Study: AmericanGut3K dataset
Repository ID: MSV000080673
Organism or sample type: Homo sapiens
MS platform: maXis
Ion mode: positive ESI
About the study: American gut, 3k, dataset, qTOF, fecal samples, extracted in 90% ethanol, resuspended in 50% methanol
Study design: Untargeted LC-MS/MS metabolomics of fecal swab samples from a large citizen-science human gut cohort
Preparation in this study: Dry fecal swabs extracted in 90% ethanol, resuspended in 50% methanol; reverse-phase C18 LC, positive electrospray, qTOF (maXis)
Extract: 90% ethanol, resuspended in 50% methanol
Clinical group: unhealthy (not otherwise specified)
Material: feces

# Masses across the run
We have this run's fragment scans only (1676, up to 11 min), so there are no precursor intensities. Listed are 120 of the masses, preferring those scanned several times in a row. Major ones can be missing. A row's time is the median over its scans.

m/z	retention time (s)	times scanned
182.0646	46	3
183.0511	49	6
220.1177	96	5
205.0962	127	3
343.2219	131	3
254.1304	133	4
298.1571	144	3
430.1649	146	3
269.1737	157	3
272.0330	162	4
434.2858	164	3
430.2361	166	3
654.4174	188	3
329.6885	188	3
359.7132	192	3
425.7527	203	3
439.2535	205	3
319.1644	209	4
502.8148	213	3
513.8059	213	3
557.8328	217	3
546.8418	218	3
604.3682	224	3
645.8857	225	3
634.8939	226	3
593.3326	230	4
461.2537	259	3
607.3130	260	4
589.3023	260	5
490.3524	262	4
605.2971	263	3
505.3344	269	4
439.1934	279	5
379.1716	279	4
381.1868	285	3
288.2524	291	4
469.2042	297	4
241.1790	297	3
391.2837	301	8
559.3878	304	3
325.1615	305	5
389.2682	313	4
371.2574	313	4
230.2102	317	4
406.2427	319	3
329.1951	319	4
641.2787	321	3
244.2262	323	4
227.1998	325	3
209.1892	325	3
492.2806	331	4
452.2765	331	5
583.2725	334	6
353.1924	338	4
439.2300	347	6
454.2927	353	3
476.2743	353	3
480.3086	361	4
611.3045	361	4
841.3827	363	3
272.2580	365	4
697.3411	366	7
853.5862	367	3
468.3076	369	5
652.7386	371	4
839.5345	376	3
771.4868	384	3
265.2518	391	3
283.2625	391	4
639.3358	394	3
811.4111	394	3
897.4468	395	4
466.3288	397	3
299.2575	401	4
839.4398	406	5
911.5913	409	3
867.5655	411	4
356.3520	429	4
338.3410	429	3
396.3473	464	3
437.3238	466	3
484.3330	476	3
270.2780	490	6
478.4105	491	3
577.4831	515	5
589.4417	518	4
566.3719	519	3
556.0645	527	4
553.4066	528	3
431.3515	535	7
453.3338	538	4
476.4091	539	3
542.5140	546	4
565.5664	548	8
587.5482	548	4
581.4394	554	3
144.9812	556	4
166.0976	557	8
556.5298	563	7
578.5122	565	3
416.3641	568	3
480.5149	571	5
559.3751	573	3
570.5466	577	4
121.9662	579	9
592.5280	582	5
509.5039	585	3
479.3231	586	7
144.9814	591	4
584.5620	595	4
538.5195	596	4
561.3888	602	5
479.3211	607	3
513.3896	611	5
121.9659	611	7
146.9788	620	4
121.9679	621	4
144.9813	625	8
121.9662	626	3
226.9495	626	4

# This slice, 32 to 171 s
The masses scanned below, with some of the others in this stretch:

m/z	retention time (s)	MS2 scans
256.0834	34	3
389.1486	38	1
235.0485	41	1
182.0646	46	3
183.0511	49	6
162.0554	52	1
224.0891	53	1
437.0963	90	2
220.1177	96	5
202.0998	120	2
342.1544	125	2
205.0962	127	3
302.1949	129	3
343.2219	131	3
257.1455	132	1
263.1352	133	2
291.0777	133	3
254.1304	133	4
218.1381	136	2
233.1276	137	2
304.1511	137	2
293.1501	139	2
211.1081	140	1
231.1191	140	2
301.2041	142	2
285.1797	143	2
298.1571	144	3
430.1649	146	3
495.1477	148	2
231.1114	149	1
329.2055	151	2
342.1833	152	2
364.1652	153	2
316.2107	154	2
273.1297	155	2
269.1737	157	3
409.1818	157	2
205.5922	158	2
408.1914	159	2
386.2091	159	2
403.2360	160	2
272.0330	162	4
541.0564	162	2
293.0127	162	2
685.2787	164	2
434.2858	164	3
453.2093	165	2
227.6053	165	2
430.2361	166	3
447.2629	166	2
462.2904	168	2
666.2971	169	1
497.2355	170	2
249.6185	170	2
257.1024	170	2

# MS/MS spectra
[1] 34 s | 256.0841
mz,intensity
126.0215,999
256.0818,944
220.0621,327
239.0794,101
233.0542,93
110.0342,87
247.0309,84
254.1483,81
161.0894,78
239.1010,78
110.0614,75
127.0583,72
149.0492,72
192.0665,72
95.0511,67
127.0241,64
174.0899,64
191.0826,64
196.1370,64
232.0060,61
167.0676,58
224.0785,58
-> Ranked ion formulas (unconfirmed): C10H15N3O3P+ 0.10; C11H15ClN3O2+ 0.09. Losses from the precursor: 2 H2O to 220.0621. By mass alone: 110.0342 C4H4N3O+.

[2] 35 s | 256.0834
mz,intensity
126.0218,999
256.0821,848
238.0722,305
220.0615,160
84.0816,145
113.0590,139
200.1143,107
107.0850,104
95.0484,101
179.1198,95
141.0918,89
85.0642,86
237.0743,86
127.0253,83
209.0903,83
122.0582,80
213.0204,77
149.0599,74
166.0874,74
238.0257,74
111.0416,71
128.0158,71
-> Losses from the precursor: H2O to 238.0722, 2 H2O to 220.0615. By mass alone: 107.0850 C8H11+.

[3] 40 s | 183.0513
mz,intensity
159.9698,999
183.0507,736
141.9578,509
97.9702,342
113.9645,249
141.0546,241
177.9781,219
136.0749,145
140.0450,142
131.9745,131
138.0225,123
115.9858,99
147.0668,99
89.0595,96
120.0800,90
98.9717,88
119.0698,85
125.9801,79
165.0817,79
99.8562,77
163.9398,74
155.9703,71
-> The ion is C6H7N4O3+. This scan alone may not settle the call. Much of the strong signal is not assigned to this ion.

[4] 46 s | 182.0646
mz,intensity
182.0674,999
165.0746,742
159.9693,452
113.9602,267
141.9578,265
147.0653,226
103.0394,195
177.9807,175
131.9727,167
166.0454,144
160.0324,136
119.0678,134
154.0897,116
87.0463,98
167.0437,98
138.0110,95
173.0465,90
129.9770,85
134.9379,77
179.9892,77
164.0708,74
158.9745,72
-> By mass alone: 103.0394 C4H7O3+.

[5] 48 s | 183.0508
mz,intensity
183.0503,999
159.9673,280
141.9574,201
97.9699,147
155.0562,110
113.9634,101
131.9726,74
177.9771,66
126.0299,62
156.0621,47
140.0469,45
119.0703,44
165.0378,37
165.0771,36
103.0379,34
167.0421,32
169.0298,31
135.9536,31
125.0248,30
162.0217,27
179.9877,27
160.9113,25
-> Likely inorganic or metal-containing ion. Estimated probability 0.80.

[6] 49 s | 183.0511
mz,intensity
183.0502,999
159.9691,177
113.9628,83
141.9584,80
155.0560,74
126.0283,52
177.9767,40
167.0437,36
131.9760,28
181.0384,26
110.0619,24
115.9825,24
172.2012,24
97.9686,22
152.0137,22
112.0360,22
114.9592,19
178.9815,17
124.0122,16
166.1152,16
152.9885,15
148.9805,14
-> Tentative composition C6H7N4O3+.

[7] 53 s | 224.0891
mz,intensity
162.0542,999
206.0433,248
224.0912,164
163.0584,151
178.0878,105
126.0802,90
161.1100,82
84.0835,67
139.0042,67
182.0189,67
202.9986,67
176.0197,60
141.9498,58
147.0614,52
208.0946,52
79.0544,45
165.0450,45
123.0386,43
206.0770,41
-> The ion is C9H15NNaO4+. Another ion of the same compound would help confirm this.

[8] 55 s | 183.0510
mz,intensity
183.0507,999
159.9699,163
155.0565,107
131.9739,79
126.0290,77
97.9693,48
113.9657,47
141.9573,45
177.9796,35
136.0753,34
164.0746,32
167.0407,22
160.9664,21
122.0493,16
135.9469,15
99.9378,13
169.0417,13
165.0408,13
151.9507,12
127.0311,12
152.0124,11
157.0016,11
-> C6H7N4O3+; most likely C6H6N4O3 as [M+H]+. No structure assigned.

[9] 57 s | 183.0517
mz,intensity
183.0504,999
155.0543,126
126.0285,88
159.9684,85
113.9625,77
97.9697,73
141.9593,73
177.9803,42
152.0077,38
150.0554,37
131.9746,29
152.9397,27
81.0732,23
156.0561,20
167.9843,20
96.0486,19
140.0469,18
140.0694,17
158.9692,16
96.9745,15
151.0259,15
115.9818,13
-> The ion is C6H7N4O3+. This scan alone may not settle the call.

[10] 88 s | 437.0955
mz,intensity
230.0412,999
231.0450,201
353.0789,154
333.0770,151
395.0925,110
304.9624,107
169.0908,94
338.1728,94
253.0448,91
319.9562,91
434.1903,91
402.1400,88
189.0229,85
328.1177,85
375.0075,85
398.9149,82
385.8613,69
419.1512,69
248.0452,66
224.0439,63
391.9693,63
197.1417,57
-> Tentative composition C20H18N2NaO8+. Another ion of the same compound would help confirm this. Estimated probability 0.71.
Peak assignments:
- 328.1177 = C18H18NO5+
- 253.0448 = C10H9N2O6+
- 230.0412 = C10H9NNaO4+

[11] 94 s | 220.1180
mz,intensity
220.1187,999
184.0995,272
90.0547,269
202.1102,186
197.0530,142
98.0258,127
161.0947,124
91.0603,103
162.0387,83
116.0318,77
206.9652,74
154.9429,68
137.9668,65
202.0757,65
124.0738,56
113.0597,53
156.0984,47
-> C9H18NO5+; most likely C9H17NO5 as [M+H]+. No structure assigned.

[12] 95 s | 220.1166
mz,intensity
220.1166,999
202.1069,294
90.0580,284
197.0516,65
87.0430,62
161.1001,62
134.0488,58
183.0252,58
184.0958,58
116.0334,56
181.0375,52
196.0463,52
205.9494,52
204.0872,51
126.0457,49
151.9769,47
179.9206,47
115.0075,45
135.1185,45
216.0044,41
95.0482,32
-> Tentative composition C9H18NO5+.

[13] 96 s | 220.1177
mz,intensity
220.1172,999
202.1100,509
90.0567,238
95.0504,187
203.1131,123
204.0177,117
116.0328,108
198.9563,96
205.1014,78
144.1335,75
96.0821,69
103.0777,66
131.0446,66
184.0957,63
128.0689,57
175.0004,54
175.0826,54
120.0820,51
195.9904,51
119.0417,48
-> C9H18NO5+; most likely C9H17NO5 as [M+H]+. No structure assigned.

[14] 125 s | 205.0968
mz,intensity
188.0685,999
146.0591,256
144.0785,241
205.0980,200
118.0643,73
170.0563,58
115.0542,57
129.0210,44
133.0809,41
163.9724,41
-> The ion is C11H13N2O2+. This scan alone may not settle the call.

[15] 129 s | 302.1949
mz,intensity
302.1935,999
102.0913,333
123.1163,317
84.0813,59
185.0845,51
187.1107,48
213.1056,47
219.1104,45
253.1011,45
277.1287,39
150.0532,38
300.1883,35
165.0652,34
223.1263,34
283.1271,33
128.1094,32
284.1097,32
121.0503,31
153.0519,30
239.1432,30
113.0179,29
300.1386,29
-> Ranked ion formulas (unconfirmed): C15H28NO5+ 0.30. By mass alone: 123.1163 C9H15+, 102.0913 C5H12NO+, 84.0813 C5H10N+.

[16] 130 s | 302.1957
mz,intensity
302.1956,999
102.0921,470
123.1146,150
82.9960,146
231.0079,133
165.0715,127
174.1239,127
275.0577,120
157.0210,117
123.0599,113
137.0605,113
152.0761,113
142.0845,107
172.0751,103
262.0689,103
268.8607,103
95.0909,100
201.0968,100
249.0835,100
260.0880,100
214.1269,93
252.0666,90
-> The ion is C15H28NO5+. This scan alone may not settle the call.

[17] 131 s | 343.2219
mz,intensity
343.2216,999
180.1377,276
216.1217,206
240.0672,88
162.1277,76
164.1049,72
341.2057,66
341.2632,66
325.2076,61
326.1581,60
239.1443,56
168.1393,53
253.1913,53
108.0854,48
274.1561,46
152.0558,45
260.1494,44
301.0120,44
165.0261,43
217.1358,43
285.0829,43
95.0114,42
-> By mass alone: 162.1277 C11H16N+.

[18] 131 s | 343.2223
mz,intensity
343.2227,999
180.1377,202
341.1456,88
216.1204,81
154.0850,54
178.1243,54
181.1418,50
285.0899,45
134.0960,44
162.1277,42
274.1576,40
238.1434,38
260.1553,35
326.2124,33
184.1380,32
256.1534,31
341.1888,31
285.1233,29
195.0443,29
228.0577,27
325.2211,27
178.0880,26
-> Tentative composition C17H31N2O5+.

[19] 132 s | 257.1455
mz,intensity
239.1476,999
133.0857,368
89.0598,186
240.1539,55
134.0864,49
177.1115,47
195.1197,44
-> By mass alone: 133.0857 C6H13O3+, 89.0598 C4H9O2+.

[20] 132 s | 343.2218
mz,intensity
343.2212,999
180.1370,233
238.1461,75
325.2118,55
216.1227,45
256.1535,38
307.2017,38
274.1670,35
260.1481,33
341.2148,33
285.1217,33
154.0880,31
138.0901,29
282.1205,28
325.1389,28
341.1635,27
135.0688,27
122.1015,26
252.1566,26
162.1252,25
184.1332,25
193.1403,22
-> Ranked ion formulas (unconfirmed): C17H31N2O5+ 0.79. Top candidate: [M+H]+ of C17H30N2O5. If C17H31N2O5+: assigned ions: 325.2118 C17H29N2O4+, 307.2017 C17H27N2O3+, 260.1481 C12H22NO5+, 256.1535 C13H22NO4+, 216.1227 C10H18NO4+, 184.1332 C10H18NO2+, 180.1370 C11H18NO+, 138.0901 C8H12NO+. Losses from the precursor: H2O to 325.2118, 2 H2O to 307.2017.

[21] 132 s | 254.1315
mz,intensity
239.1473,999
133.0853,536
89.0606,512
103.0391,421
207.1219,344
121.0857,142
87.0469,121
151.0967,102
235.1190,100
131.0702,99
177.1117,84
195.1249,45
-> No annotation.

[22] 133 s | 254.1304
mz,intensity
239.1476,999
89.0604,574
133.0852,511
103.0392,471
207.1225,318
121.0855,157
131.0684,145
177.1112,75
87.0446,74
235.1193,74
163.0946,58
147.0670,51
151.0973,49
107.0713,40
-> No annotation.

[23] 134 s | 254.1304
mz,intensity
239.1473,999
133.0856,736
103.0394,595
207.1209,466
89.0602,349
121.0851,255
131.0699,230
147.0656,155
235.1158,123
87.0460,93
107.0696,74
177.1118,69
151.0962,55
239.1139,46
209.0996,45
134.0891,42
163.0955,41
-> Unknown.

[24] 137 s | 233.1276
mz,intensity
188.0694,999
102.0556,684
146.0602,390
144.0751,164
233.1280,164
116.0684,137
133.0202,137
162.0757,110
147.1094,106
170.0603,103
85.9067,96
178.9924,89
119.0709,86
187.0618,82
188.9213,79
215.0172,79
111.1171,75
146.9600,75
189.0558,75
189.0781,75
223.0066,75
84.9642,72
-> Tentatively 2-(dimethylamino)-3-(1H-indol-3-yl)propanoic acid, CN(C)C(Cc1c[nH]c2ccccc12)C(=O)O (C13H16N2O2, [M+H]+). This scan alone may not settle the call. Estimated probability 0.58.
Peak assignments:
- 233.1280 = C13H17N2O2+ precursor
- 188.0694 = C11H10NO2+ (C2H7N lost)
- 170.0603 = C11H8NO+
- 146.0602 = C9H8NO+ (C4H9NO lost)
- 102.0556 = C4H8NO2+
Candidates for C13H16N2O2 [M+H]+, with the chance of each:
- 2-(dimethylamino)-3-(1H-indol-3-yl)propanoic acid, CN(C)C(Cc1c[nH]c2ccccc12)C(=O)O 58%
- something else 42%

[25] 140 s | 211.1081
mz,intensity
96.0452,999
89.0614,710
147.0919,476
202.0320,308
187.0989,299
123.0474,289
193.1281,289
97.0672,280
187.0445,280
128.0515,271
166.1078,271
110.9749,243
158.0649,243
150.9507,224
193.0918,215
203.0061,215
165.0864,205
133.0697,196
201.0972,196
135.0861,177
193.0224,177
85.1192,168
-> Tentative composition C10H15N2O3+. This scan alone may not settle the call.

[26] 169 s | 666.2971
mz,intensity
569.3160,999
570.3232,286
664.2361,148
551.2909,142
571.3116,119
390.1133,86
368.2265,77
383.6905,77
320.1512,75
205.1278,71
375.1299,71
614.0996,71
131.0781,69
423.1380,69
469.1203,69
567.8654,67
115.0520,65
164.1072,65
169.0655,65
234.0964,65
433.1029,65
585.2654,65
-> By mass alone: 164.1072 C10H14NO+.

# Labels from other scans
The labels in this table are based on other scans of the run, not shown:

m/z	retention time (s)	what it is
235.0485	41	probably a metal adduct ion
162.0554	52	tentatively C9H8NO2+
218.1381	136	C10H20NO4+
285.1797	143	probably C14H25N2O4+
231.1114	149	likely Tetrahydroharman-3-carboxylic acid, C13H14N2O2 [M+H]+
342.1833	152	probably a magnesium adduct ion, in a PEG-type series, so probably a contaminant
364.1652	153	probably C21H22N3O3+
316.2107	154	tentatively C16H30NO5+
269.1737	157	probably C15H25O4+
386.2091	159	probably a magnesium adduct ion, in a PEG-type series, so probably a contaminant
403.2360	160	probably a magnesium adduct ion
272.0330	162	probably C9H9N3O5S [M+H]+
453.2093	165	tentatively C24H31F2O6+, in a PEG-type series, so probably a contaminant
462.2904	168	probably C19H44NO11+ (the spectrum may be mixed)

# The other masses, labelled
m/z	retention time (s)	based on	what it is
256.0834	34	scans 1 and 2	unlabelled
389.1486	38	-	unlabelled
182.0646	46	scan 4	unlabelled
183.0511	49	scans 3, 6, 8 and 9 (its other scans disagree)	probably C6H6N4O3 [M+H]+
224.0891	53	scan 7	probably C9H15NNaO4+
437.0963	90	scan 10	tentatively C20H18N2NaO8+
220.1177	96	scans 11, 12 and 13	probably C9H17NO5 [M+H]+
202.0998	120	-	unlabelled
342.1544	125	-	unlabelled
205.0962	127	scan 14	probably C11H13N2O2+
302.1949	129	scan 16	probably C15H28NO5+
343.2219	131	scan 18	tentatively C17H31N2O5+
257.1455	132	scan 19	unlabelled
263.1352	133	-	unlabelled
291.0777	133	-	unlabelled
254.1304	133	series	likely an ethoxylated polymer, one of a series with steps of C2H4O
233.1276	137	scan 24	tentatively 2-(dimethylamino)-3-(1H-indol-3-yl)propanoic acid, C13H16N2O2 [M+H]+
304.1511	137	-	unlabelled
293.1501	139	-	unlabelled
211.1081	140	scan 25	tentatively C10H15N2O3+
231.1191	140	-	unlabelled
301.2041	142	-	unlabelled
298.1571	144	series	likely an ethoxylated polymer, one of a series with steps of C2H4O
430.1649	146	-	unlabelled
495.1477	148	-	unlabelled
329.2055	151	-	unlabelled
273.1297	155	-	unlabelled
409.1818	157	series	likely an ethoxylated polymer, one of a series with steps of C2H4O
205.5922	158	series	likely an ethoxylated polymer, one of a series with steps of C2H4O
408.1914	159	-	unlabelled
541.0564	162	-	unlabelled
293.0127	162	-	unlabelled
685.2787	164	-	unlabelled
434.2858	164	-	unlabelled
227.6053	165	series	likely an ethoxylated polymer, one of a series with steps of C2H4O
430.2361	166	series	likely an ethoxylated polymer, one of a series with steps of C2H4O
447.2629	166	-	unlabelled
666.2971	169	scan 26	unlabelled
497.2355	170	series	likely an ethoxylated polymer, one of a series with steps of C2H4O
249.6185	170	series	likely an ethoxylated polymer, one of a series with steps of C2H4O
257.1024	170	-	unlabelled